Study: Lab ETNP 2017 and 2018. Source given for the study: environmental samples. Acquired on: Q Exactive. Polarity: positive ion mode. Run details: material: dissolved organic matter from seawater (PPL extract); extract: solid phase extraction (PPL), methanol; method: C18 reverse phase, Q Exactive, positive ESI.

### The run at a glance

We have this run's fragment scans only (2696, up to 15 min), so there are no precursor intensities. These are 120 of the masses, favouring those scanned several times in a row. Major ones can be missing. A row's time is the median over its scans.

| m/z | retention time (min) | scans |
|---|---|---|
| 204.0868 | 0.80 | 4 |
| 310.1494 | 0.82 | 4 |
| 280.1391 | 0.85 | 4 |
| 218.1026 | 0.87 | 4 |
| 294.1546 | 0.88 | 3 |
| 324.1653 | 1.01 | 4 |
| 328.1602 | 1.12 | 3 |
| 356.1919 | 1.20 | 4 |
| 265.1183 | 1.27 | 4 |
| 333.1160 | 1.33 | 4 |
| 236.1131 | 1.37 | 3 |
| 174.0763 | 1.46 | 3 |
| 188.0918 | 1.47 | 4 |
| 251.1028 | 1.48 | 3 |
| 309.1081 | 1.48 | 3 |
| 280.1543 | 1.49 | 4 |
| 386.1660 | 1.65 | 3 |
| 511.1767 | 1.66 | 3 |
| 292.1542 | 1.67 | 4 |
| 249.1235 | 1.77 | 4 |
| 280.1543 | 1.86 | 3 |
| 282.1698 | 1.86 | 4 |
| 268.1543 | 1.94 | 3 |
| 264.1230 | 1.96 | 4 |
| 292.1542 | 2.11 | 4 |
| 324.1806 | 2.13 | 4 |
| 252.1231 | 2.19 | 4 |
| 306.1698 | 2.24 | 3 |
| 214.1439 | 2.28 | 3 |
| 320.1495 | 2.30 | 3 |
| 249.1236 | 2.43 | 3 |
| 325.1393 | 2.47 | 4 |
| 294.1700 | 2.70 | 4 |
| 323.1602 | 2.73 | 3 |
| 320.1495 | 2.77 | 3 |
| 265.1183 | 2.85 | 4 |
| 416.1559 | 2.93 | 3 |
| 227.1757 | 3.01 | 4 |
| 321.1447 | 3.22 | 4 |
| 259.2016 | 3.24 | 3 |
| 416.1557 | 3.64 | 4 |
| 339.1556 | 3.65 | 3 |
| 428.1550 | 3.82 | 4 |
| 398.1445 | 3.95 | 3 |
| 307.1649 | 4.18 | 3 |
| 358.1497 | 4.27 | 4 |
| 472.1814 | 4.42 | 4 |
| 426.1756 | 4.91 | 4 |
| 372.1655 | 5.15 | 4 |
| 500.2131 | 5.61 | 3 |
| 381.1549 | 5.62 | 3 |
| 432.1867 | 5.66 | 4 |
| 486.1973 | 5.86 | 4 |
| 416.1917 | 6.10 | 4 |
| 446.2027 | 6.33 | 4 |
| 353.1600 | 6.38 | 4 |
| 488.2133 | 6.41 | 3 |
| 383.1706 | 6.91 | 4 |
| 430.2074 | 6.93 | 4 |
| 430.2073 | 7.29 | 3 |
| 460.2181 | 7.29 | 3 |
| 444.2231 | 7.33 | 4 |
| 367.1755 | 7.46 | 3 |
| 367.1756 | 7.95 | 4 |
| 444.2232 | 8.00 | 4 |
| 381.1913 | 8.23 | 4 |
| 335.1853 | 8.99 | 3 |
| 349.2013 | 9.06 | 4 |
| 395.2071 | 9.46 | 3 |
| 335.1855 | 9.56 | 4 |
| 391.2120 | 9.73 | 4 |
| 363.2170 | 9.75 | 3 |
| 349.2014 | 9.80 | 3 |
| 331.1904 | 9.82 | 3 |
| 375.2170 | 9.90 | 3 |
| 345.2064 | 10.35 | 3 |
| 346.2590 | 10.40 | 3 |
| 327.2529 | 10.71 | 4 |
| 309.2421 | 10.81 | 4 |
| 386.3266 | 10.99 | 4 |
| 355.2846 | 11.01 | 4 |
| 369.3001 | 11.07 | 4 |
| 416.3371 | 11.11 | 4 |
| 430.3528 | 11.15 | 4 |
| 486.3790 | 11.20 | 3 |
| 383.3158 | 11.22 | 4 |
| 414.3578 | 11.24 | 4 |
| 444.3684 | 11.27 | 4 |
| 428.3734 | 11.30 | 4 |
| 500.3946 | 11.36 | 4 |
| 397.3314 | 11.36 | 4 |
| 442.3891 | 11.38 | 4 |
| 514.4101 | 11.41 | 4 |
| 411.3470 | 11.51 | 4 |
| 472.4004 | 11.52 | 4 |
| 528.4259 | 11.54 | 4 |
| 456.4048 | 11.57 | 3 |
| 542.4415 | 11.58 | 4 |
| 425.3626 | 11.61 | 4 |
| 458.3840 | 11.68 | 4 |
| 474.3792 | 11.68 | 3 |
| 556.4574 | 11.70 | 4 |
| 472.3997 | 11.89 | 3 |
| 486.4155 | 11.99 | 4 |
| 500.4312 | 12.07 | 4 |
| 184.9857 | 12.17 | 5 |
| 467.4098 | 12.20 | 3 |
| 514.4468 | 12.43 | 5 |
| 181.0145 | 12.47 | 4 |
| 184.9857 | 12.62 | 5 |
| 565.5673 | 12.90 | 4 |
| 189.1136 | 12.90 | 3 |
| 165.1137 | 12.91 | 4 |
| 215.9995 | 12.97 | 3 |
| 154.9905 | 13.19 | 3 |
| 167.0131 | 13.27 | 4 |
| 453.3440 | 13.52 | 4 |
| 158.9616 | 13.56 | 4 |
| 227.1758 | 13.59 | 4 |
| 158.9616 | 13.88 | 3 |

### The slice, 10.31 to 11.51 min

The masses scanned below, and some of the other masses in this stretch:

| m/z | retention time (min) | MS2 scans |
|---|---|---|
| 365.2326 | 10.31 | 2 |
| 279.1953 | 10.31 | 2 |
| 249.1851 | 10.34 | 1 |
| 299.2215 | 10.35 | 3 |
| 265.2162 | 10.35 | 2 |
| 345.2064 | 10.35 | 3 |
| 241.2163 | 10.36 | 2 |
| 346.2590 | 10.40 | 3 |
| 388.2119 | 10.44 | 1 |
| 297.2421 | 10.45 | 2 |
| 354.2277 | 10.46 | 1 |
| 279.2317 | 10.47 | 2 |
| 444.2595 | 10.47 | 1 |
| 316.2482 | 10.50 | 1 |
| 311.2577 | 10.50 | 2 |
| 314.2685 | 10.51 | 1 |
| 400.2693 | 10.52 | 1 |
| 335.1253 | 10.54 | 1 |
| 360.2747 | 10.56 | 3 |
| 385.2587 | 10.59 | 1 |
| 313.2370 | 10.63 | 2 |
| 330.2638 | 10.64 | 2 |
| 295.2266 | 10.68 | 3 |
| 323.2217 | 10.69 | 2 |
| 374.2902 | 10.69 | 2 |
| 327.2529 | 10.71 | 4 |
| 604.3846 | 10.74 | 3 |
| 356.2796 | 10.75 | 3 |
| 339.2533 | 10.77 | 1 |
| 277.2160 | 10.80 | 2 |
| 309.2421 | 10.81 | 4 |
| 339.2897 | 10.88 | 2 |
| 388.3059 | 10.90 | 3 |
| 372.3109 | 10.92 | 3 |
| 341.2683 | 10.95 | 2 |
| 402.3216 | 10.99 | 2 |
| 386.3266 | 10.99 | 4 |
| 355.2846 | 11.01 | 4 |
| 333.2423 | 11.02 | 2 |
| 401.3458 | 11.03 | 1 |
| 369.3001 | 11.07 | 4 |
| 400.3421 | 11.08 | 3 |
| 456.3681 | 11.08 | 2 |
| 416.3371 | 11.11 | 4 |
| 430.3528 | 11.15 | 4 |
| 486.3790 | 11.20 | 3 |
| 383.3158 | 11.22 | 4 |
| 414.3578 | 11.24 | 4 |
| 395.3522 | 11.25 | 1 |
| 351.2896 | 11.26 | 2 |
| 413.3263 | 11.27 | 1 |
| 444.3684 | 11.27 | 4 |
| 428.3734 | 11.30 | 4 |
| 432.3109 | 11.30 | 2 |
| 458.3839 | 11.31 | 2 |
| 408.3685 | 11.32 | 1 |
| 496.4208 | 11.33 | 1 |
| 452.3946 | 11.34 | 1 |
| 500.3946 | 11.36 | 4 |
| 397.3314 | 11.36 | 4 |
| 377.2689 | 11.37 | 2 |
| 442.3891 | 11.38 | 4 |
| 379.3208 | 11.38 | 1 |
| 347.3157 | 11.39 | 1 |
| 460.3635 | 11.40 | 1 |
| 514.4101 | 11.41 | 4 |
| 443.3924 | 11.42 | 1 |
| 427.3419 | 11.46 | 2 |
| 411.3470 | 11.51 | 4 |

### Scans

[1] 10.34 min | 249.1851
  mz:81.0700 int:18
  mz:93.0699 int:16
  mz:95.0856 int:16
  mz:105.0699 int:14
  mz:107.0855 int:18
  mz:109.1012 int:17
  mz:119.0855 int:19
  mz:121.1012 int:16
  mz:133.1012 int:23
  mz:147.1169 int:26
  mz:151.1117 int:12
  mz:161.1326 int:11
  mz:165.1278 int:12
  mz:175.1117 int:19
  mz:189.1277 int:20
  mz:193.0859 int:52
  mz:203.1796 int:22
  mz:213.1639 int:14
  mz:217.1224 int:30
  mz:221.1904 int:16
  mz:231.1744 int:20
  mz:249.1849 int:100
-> Ion formula C16H25O2+; adduct and structure open.
Peak formulas, by exact mass: 81.0700 C6H9+ loss of C10H16O2; 93.0699 C7H9+ loss of C9H16O2; 95.0856 C7H11+ loss of C9H14O2; 105.0699 C8H9+ loss of C8H16O2; 107.0855 C8H11+ loss of C8H14O2; 109.1012 C8H13+ loss of C8H12O2; 119.0855 C9H11+ loss of C7H14O2; 121.1012 C9H13+ loss of C7H12O2; 133.1012 C10H13+ loss of C6H12O2; 147.1169 C11H15+ loss of C5H10O2; 151.1117 C10H15O+ loss of C6H10O; 161.1326 C12H17+ loss of C4H8O2; 165.1278 C11H17O+ loss of C5H8O; 175.1117 C12H15O+ loss of C4H10O; 189.1277 C13H17O+ loss of C3H8O; 203.1796 C15H23+ loss of CH2O2; 213.1639 C16H21+ loss of 2 H2O; 221.1904 C15H25O+ loss of CO; 231.1744 C16H23O+ loss of H2O; 249.1849 C16H25O2+ (precursor)

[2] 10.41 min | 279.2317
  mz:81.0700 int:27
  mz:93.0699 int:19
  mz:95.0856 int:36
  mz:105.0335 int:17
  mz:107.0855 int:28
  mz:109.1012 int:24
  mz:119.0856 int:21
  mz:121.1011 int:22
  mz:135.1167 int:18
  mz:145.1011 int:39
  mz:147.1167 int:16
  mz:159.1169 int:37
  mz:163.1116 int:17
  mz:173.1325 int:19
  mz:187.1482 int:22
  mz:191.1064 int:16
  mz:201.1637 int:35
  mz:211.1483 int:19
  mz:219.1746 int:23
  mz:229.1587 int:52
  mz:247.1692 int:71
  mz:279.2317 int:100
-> Ion formula C18H31O2+; adduct and structure open.
Peak formulas, by exact mass: 81.0700 C6H9+ loss of C12H22O2; 93.0699 C7H9+ loss of C11H22O2; 95.0856 C7H11+ loss of C11H20O2; 105.0335 C7H5O+; 107.0855 C8H11+ loss of C10H20O2; 109.1012 C8H13+ loss of C10H18O2; 119.0856 C9H11+ loss of C9H20O2; 121.1011 C9H13+ loss of C9H18O2; 135.1167 C10H15+ loss of C8H16O2; 145.1011 C11H13+; 147.1167 C11H15+ loss of C7H16O2; 163.1116 C11H15O+ loss of C7H16O; 201.1637 C15H21+; 219.1746 C15H23O+ loss of C3H8O; 279.2317 C18H31O2+ (precursor)

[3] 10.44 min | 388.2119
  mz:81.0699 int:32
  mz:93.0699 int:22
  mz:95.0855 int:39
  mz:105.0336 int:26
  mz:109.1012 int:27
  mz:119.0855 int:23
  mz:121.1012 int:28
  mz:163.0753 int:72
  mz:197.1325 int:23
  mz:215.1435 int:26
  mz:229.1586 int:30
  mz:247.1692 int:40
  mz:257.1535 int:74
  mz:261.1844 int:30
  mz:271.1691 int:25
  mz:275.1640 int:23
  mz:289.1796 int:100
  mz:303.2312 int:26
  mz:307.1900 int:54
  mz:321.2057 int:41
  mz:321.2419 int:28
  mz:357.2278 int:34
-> C22H30NO5+; most likely C22H26O5 as [M+NH4]+. No structure assigned.
Peak formulas, by exact mass: 81.0699 C6H9+; 93.0699 C7H9+; 95.0855 C7H11+; 105.0336 C7H5O+; 109.1012 C8H13+; 119.0855 C9H11+; 121.1012 C9H13+; 163.0753 C10H11O2+; 197.1325 C15H17+ loss of C7H13NO5; 215.1435 C15H19O+ loss of C7H11NO4; 229.1586 C16H21O+ loss of C6H9NO4; 247.1692 C16H23O2+ loss of C6H7NO3; 257.1535 C17H21O2+ loss of C5H9NO3; 261.1844 C17H25O2+ loss of C5H5NO3; 271.1691 C18H23O2+ loss of C4H7NO3; 275.1640 C17H23O3+ loss of C5H7NO2; 289.1796 C18H25O3+ loss of C4H5NO2; 307.1900 C18H27O4+ loss of C4H3NO; 321.2057 C19H29O4+ loss of C3HNO

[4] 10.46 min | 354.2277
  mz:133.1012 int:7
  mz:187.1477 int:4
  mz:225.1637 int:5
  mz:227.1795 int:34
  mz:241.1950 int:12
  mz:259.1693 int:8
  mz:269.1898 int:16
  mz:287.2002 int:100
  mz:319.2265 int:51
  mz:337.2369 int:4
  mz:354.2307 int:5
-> Best ion formula, uncertain: C19H32NO5+.

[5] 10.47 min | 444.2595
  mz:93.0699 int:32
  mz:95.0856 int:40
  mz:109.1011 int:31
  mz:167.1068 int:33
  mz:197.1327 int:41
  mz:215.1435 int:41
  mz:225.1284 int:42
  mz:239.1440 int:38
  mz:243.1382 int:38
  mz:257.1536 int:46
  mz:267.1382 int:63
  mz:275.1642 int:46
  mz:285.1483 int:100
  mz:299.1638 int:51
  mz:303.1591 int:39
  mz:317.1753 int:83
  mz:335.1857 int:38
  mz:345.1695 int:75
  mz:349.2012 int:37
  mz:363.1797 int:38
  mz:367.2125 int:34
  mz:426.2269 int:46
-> C22H38NO8+; most likely C22H34O8 as [M+NH4]+. No structure assigned.
Peak formulas, by exact mass: 93.0699 C7H9+; 95.0856 C7H11+; 109.1011 C8H13+; 167.1068 C10H15O2+; 197.1327 C15H17+; 215.1435 C15H19O+; 239.1440 C17H19O+; 243.1382 C16H19O2+; 299.1638 C19H23O3+; 317.1753 C19H25O4+; 335.1857 C19H27O5+; 345.1695 C20H25O5+; 349.2012 C20H29O5+; 363.1797 C20H27O6+; 367.2125 C20H31O6+ loss of C2H7NO2

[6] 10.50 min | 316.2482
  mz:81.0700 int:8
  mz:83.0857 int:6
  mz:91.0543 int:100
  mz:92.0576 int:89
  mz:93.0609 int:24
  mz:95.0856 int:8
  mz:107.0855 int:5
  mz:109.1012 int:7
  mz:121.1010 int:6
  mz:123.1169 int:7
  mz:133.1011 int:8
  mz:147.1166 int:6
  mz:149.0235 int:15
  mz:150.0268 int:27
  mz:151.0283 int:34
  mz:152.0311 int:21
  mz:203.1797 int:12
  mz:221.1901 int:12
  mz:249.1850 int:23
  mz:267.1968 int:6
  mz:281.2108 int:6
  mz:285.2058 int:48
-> Best ion formula, uncertain: C17H34NO4+. Another ion of the same compound would help confirm this.

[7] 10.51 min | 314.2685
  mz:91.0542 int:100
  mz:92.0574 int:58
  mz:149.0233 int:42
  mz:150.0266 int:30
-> Best ion formula, uncertain: C18H36NO3+. This scan alone may not settle the call.

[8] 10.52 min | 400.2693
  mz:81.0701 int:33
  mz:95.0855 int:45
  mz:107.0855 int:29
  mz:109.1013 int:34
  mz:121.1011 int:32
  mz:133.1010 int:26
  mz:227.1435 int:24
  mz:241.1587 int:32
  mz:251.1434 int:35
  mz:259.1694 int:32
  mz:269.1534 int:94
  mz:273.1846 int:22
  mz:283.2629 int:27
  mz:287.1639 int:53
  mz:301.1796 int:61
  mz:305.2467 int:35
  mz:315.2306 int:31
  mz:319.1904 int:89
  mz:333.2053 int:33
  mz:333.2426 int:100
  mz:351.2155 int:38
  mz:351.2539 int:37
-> C21H38NO6+; most likely C21H34O6 as [M+NH4]+. No structure assigned.
Peak formulas, by exact mass: 81.0701 C6H9+; 95.0855 C7H11+; 107.0855 C8H11+; 109.1013 C8H13+; 121.1011 C9H13+; 133.1010 C10H13+; 269.1534 C18H21O2+; 273.1846 C18H25O2+; 283.2629 C18H35O2+ loss of C3H3NO4; 287.1639 C18H23O3+; 301.1796 C19H25O3+; 305.2467 C20H33O2+ loss of CH5NO4; 319.1904 C19H27O4+; 333.2053 C20H29O4+; 351.2155 C20H31O5+

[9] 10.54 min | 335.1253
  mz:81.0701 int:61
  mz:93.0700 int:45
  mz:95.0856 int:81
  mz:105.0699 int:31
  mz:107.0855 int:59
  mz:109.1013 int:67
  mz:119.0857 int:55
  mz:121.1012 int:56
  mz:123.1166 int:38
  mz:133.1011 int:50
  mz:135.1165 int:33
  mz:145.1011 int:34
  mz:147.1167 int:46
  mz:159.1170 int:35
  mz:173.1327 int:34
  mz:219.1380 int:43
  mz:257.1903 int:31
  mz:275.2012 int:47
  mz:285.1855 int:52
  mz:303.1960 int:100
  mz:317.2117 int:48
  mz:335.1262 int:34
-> Ion formula C19H20NaO4+; adduct and structure open. Class: Benzene and substituted derivatives. Another ion of the same compound would help confirm this.
Peak formulas, by exact mass: 81.0701 C6H9+; 93.0700 C7H9+; 95.0856 C7H11+; 105.0699 C8H9+; 107.0855 C8H11+; 109.1013 C8H13+; 119.0857 C9H11+; 121.1012 C9H13+; 123.1166 C9H15+; 133.1011 C10H13+; 135.1165 C10H15+; 145.1011 C11H13+ loss of C8H7NaO4; 147.1167 C11H15+ loss of C8H5NaO4; 159.1170 C12H15+ loss of C7H5NaO4; 173.1327 C13H17+ loss of C6H3NaO4; 335.1262 C19H20NaO4+ (precursor)

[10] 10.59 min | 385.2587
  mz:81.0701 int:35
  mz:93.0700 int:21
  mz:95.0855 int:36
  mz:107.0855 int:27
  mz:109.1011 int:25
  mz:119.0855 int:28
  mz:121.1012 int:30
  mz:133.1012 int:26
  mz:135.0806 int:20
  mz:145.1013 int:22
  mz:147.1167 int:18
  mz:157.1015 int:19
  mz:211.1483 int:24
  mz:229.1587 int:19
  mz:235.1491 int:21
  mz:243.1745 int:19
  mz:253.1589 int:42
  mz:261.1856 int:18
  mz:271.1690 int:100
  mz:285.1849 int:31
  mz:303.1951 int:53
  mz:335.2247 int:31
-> Best ion formula, uncertain: C21H37O6+. Another ion of the same compound would help confirm this.
Peak formulas, by exact mass: 81.0701 C6H9+; 93.0700 C7H9+; 95.0855 C7H11+; 107.0855 C8H11+; 109.1011 C8H13+; 119.0855 C9H11+; 121.1012 C9H13+; 133.1012 C10H13+; 135.0806 C9H11O+; 145.1013 C11H13+; 147.1167 C11H15+; 157.1015 C12H13+; 211.1483 C16H19+; 253.1589 C18H21O+; 271.1690 C18H23O2+; 285.1849 C19H25O2+; 303.1951 C19H27O3+

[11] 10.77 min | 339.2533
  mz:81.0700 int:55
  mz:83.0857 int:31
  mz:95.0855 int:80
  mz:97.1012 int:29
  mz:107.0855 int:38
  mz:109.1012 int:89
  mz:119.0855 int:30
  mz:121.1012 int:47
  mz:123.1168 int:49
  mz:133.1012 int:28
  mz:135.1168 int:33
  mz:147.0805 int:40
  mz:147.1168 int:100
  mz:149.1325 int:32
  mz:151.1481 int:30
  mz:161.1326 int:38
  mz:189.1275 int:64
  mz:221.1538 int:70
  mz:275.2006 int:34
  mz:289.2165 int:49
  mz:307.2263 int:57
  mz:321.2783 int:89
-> C20H35O4+; most likely C20H34O4 as [M+H]+. No structure assigned.
Peak formulas, by exact mass: 81.0700 C6H9+; 83.0857 C6H11+; 95.0855 C7H11+; 97.1012 C7H13+; 107.0855 C8H11+; 109.1012 C8H13+; 119.0855 C9H11+; 121.1012 C9H13+; 123.1168 C9H15+; 133.1012 C10H13+; 135.1168 C10H15+; 147.0805 C10H11O+; 147.1168 C11H15+ loss of C9H20O4; 149.1325 C11H17+ loss of C9H18O4; 151.1481 C11H19+ loss of C9H16O4; 161.1326 C12H17+ loss of C8H18O4; 221.1538 C14H21O2+ loss of C6H14O2; 275.2006 C18H27O2+; 289.2165 C19H29O2+; 307.2263 C19H31O3+ loss of CH4O
Ranked candidates for C20H34O4 [M+H]+: dimethyl octadeca-6,9-dienedioate, COC(=O)CCCCC=CCC=CCCCCCCCC(=O)OC, p=0.16; other, p=0.84

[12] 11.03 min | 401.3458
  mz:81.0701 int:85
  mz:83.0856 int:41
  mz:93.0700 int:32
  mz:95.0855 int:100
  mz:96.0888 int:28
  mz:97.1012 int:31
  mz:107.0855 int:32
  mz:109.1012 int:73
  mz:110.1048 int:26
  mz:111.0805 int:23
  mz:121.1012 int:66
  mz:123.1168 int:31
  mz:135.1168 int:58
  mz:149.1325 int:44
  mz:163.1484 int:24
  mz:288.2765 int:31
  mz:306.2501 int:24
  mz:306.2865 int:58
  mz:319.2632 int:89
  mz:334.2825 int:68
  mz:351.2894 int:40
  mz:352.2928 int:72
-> C23H46NO4+; most likely C23H42O4 as [M+NH4]+. No structure assigned. The selected precursor is its M+1 isotope peak.

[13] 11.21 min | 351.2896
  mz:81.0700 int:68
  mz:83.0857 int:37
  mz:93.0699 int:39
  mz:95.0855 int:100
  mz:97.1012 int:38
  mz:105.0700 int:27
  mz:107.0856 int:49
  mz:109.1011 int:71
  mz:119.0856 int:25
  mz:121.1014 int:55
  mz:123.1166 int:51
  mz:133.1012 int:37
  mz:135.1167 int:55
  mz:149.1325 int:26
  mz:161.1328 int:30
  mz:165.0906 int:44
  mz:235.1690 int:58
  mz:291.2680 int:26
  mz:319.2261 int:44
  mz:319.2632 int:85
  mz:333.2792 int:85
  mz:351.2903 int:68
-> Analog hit: FA 18:2 | [M+H-H2O]+ | delta +88.0524 | +C4H8O2. Ion formula C22H39O3+. Treat the relationship as a lead only.
Peak formulas, by exact mass: 81.0700 C6H9+; 83.0857 C6H11+; 93.0699 C7H9+; 95.0855 C7H11+; 97.1012 C7H13+; 105.0700 C8H9+; 107.0856 C8H11+; 109.1011 C8H13+; 119.0856 C9H11+; 121.1014 C9H13+; 123.1166 C9H15+; 133.1012 C10H13+; 135.1167 C10H15+; 149.1325 C11H17+; 161.1328 C12H17+ loss of C10H22O3; 235.1690 C15H23O2+ loss of C7H16O; 333.2792 C22H37O2+ loss of H2O; 351.2903 C22H39O3+ (precursor)

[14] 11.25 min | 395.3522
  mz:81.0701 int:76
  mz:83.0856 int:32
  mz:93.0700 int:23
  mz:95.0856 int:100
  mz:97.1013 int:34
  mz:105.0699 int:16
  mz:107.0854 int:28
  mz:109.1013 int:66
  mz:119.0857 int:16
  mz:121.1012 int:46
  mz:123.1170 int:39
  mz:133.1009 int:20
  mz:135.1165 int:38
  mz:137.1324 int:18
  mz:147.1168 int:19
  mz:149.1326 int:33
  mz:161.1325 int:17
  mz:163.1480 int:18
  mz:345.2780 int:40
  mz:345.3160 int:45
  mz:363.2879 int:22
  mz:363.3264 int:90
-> Ion formula C25H47O3+; adduct and structure open.
Peak formulas, by exact mass: 81.0701 C6H9+; 83.0856 C6H11+; 93.0700 C7H9+; 95.0856 C7H11+; 97.1013 C7H13+; 105.0699 C8H9+; 107.0854 C8H11+; 109.1013 C8H13+; 119.0857 C9H11+; 121.1012 C9H13+; 123.1170 C9H15+; 133.1009 C10H13+; 135.1165 C10H15+; 137.1324 C10H17+; 147.1168 C11H15+; 149.1326 C11H17+; 161.1325 C12H17+; 163.1480 C12H19+; 345.3160 C24H41O+; 363.3264 C24H43O2+ loss of CH4O

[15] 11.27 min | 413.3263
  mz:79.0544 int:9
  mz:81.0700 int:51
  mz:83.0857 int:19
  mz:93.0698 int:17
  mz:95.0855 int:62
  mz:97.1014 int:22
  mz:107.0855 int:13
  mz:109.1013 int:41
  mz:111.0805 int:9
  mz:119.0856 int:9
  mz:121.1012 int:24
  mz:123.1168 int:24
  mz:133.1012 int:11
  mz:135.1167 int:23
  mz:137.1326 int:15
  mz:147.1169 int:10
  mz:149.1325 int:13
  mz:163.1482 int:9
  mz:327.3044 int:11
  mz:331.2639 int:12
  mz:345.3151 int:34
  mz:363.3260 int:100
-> C24H45O5+; most likely C24H44O5 as [M+H]+. No structure assigned.
Peak formulas, by exact mass: 79.0544 C6H7+; 81.0700 C6H9+; 83.0857 C6H11+; 93.0698 C7H9+; 95.0855 C7H11+; 97.1014 C7H13+; 107.0855 C8H11+; 109.1013 C8H13+; 111.0805 C7H11O+; 119.0856 C9H11+; 121.1012 C9H13+; 123.1168 C9H15+; 133.1012 C10H13+; 135.1167 C10H15+; 137.1326 C10H17+; 147.1169 C11H15+; 149.1325 C11H17+; 163.1482 C12H19+; 331.2639 C22H35O2+

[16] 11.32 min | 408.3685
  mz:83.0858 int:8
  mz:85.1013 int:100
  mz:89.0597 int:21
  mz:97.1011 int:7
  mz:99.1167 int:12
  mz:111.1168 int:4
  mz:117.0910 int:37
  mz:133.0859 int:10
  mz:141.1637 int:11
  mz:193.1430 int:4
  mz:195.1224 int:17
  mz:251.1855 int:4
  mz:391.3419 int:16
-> C22H50NO5+; most likely C22H46O5 as [M+NH4]+. No structure assigned. Class: Organooxygen compounds.
Peak formulas, by exact mass: 83.0858 C6H11+; 85.1013 C6H13+; 97.1011 C7H13+; 99.1167 C7H15+; 111.1168 C8H15+; 117.0910 C6H13O2+; 141.1637 C10H21+; 193.1430 C9H21O4+; 195.1224 C8H19O5+; 251.1855 C12H27O5+ loss of C10H23N; 391.3419 C22H47O5+ loss of NH3
Ranked candidates for C22H46O5 [M+NH4]+: CCCCCCCCCCOCC(C)OCC(C)OCC(C)OCC(C)O, p=0.25; 2-[2-[2-(2-tetradecoxyethoxy)ethoxy]ethoxy]ethanol, CCCCCCCCCCCCCCOCCOCCOCCOCCO, p=0.14; 1-[2-[2-[2-(2-butoxyethoxy)ethoxy]ethoxy]ethoxy]decane, CCCCCCCCCCOCCOCCOCCOCCOCCCC, p=0.10; other, p=0.51

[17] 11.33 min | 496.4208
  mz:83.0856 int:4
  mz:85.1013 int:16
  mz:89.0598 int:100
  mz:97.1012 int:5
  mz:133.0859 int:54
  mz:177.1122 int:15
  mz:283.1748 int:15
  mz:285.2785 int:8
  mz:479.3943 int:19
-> Tentatively 3,6,9,12,15,18-Hexaoxadotriacontan-1-ol, CCCCCCCCCCCCCCOCCOCCOCCOCCOCCOCCO or a related isomer (C26H54O7, [M+NH4]+). Class: Organooxygen compounds.
Peak formulas, by exact mass: 83.0856 C6H11+; 85.1013 C6H13+; 97.1012 C7H13+; 283.1748 C12H27O7+; 479.3943 C26H55O7+ loss of NH3

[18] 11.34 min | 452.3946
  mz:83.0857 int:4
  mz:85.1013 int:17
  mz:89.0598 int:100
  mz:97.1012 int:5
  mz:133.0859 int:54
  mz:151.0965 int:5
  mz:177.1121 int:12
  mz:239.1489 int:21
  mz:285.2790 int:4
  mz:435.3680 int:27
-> Tentatively CCCCCCCCCCCCCCOCCOCCOCCOCCOCCO or a related isomer (C24H50O6, [M+NH4]+). Class: Organooxygen compounds.
Peak formulas, by exact mass: 83.0857 C6H11+; 85.1013 C6H13+; 97.1012 C7H13+; 151.0965 C6H15O4+; 239.1489 C10H23O6+; 435.3680 C24H51O6+ loss of NH3

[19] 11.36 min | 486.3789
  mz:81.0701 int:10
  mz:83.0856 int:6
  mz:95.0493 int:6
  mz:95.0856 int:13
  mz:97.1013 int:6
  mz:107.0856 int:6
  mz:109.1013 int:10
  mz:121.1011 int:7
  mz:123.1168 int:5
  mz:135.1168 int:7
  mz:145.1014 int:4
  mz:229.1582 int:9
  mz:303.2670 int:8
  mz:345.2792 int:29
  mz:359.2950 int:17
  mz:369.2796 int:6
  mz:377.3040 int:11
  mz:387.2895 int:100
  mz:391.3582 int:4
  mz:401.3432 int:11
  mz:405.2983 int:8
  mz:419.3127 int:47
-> C27H52NO6+; most likely C27H48O6 as [M+NH4]+. No structure assigned.
Peak formulas, by exact mass: 81.0701 C6H9+; 83.0856 C6H11+; 95.0493 C6H7O+; 95.0856 C7H11+; 97.1013 C7H13+; 107.0856 C8H11+; 109.1013 C8H13+; 121.1011 C9H13+; 123.1168 C9H15+; 135.1168 C10H15+; 145.1014 C11H13+; 229.1582 C16H21O+; 359.2950 C24H39O2+; 369.2796 C25H37O2+; 377.3040 C24H41O3+; 387.2895 C25H39O3+; 391.3582 C26H47O2+ loss of CH5NO4; 405.2983 C25H41O4+

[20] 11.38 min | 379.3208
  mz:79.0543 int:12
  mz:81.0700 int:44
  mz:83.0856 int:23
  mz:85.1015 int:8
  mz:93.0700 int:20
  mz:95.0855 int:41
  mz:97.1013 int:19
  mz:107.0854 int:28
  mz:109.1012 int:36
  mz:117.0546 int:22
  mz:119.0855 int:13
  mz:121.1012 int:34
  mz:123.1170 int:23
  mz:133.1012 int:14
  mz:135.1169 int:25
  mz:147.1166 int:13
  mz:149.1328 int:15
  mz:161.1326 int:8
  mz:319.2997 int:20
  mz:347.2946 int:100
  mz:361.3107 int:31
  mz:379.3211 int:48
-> Ion formula C24H43O3+; adduct and structure open.
Peak formulas, by exact mass: 79.0543 C6H7+; 81.0700 C6H9+; 83.0856 C6H11+; 85.1015 C6H13+; 93.0700 C7H9+; 95.0855 C7H11+; 97.1013 C7H13+; 107.0854 C8H11+; 109.1012 C8H13+; 117.0546 C5H9O3+; 119.0855 C9H11+; 121.1012 C9H13+; 123.1170 C9H15+; 133.1012 C10H13+; 135.1169 C10H15+; 147.1166 C11H15+; 149.1328 C11H17+; 161.1326 C12H17+; 319.2997 C22H39O+ loss of C2H4O2; 347.2946 C23H39O2+ loss of CH4O; 361.3107 C24H41O2+ loss of H2O; 379.3211 C24H43O3+ (precursor)

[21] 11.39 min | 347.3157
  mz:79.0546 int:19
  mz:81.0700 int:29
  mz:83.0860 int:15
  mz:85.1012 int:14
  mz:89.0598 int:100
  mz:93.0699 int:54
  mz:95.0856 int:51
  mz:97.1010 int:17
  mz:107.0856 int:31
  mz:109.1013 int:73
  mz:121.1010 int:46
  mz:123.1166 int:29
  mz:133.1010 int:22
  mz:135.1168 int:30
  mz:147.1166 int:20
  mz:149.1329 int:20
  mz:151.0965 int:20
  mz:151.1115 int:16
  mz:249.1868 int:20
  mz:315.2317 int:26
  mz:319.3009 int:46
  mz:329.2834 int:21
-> Best ion formula, uncertain: C20H43O4+.
Peak formulas, by exact mass: 79.0546 C6H7+; 81.0700 C6H9+; 83.0860 C6H11+; 85.1012 C6H13+; 93.0699 C7H9+; 95.0856 C7H11+; 97.1010 C7H13+; 107.0856 C8H11+; 109.1013 C8H13+; 121.1010 C9H13+; 123.1166 C9H15+; 133.1010 C10H13+; 135.1168 C10H15+; 147.1166 C11H15+; 149.1329 C11H17+; 151.0965 C6H15O4+ loss of C14H28; 151.1115 C10H15O+
Ranked candidates for C20H42O4 [M+H]+: icosane-1,2,3,4-tetrol, CCCCCCCCCCCCCCCCC(O)C(O)C(O)CO, p=0.10; 3-(6-methoxyhexyl)tridecane-1,2,3-triol, CCCCCCCCCCC(O)(CCCCCCOC)C(O)CO, p=0.03; other, p=0.87

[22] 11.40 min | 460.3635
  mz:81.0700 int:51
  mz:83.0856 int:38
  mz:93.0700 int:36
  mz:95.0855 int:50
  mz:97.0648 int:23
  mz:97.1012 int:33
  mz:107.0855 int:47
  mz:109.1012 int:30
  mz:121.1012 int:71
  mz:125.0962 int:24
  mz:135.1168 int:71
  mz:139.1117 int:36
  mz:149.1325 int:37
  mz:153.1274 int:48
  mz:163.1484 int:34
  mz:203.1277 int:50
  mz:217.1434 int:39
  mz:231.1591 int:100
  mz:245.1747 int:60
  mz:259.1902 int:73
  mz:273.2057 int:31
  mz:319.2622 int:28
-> C25H50NO6+; most likely C25H46O6 as [M+NH4]+. No structure assigned.
Peak formulas, by exact mass: 81.0700 C6H9+; 83.0856 C6H11+; 93.0700 C7H9+; 95.0855 C7H11+; 97.0648 C6H9O+; 97.1012 C7H13+; 107.0855 C8H11+; 109.1012 C8H13+; 121.1012 C9H13+; 125.0962 C8H13O+; 135.1168 C10H15+; 139.1117 C9H15O+; 149.1325 C11H17+; 153.1274 C10H17O+; 163.1484 C12H19+; 203.1277 C10H19O4+; 217.1434 C11H21O4+; 231.1591 C12H23O4+; 245.1747 C13H25O4+; 259.1902 C14H27O4+; 273.2057 C15H29O4+ loss of C10H21NO2

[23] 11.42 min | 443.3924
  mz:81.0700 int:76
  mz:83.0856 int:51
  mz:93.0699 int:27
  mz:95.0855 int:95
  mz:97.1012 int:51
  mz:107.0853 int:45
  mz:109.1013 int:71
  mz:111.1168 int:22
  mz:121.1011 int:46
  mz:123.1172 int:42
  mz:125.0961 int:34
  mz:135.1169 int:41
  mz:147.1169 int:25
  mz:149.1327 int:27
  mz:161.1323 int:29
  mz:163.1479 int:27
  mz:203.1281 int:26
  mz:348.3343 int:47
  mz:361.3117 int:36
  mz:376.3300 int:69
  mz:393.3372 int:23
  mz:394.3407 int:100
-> C26H52NO4+; most likely C26H48O4 as [M+NH4]+. No structure assigned. The selected precursor is its M+1 isotope peak.

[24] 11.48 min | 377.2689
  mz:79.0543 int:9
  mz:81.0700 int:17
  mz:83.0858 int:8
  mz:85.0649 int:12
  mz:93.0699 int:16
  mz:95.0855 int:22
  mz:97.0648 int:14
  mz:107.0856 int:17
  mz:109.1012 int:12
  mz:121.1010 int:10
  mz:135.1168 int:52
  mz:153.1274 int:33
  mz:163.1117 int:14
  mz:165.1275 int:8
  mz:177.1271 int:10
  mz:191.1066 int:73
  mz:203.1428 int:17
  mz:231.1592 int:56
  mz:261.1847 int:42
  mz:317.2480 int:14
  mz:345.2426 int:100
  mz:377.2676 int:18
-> Ion formula C23H37O4+; adduct and structure open.
Peak formulas, by exact mass: 79.0543 C6H7+; 81.0700 C6H9+; 83.0858 C6H11+; 85.0649 C5H9O+; 93.0699 C7H9+; 95.0855 C7H11+; 97.0648 C6H9O+; 107.0856 C8H11+; 109.1012 C8H13+; 121.1010 C9H13+; 135.1168 C10H15+; 153.1274 C10H17O+; 163.1117 C11H15O+; 165.1275 C11H17O+; 177.1271 C12H17O+; 191.1066 C12H15O2+ loss of C11H22O2; 203.1428 C14H19O+ loss of C9H18O3; 231.1592 C12H23O4+ loss of C11H14; 261.1847 C17H25O2+ loss of C6H12O2; 317.2480 C21H33O2+ loss of C2H4O2; 345.2426 C22H33O3+ loss of CH4O; 377.2676 C23H37O4+ (precursor)

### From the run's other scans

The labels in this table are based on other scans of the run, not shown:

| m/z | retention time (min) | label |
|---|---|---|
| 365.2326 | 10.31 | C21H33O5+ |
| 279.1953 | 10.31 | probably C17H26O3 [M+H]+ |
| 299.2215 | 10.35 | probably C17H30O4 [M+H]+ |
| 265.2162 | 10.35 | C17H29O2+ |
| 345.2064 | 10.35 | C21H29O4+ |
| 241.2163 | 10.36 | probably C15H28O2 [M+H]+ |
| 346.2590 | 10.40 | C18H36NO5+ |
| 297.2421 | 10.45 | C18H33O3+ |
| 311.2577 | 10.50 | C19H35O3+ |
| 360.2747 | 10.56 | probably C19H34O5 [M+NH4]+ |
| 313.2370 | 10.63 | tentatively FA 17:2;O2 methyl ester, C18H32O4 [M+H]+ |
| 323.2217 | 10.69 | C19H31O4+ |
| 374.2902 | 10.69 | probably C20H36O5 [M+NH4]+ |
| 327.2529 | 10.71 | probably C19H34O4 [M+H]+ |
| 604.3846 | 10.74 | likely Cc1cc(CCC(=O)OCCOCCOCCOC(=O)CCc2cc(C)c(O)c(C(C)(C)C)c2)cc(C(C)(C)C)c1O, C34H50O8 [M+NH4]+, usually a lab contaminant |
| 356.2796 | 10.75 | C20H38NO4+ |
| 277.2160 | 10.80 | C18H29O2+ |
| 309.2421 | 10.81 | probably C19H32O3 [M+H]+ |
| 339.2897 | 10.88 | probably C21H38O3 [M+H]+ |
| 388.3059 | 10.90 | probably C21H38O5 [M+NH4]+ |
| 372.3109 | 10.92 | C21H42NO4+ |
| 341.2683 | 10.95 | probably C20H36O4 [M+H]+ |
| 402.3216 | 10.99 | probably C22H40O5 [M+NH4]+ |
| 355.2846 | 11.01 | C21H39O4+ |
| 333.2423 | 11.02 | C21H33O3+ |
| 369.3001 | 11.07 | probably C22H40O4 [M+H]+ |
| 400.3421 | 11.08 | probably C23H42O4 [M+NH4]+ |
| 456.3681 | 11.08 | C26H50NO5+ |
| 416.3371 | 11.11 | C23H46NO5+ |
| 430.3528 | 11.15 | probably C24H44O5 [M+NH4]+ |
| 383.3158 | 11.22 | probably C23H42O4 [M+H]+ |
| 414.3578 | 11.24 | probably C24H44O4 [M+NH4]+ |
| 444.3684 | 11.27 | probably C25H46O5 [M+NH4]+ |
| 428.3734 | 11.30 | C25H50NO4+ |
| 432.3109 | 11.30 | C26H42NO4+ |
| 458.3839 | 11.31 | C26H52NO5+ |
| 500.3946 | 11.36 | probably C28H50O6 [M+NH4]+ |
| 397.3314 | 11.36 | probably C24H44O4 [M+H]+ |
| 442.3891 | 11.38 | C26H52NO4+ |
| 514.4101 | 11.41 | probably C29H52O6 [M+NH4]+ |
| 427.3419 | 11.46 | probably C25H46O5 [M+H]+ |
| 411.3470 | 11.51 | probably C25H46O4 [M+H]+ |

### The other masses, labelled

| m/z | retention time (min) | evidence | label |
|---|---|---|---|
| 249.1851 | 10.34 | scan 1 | C16H25O2+ |
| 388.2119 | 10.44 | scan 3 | probably C22H26O5 [M+NH4]+ |
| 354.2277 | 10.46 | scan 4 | tentatively C19H32NO5+ |
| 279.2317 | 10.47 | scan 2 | C18H31O2+ |
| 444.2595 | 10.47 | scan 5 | probably C22H34O8 [M+NH4]+ |
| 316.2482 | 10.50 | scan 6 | tentatively C17H34NO4+ |
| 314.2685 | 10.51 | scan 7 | tentatively C18H36NO3+ |
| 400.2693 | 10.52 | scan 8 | probably C21H34O6 [M+NH4]+ |
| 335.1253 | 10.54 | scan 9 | probably C19H20NaO4+ |
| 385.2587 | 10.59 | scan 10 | tentatively C21H37O6+ |
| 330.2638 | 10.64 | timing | probably [M+NH4]+ of the molecule that gives 313.2370 (tentatively FA 17:2;O2 methyl ester) |
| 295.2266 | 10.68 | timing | probably [M+H-H2O]+ of the molecule that gives 313.2370 (tentatively FA 17:2;O2 methyl ester) |
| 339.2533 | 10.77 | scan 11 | probably C20H34O4 [M+H]+ |
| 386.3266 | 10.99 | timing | probably [M+NH4]+ of the molecule that gives 369.3001 (C22H40O4) |
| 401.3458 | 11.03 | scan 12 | perhaps an isotope peak of C23H46NO4+ |
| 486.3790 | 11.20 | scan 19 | probably C27H48O6 [M+NH4]+ |
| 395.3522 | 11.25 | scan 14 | C25H47O3+ |
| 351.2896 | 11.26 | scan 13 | C22H39O3+ |
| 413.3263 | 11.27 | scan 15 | probably C24H44O5 [M+H]+ |
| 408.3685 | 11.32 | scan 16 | probably C22H46O5 [M+NH4]+ |
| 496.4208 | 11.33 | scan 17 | tentatively 3,6,9,12,15,18-Hexaoxadotriacontan-1-ol or an isomer, C26H54O7 [M+NH4]+, usually a lab contaminant |
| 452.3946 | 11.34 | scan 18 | tentatively CCCCCCCCCCCCCCOCCOCCOCCOCCOCCO or an isomer, C24H50O6 [M+NH4]+, usually a lab contaminant |
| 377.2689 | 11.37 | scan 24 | C23H37O4+ |
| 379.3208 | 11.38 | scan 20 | C24H43O3+ |
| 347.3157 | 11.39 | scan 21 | tentatively C20H43O4+ |
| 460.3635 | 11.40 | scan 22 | probably C25H46O6 [M+NH4]+ |
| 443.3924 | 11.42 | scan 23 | perhaps an isotope peak of C26H52NO4+ |

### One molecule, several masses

- At 10.63 min, 3 masses probably come from one molecule, tentatively FA 17:2;O2 methyl ester (C18H32O4): 313.2370 [M+H]+, 330.2638 [M+NH4]+ and 295.2266 [M+H-H2O]+.
- At 11.07 min, 2 masses probably come from one molecule, C22H40O4: 369.3001 [M+H]+ and 386.3266 [M+NH4]+.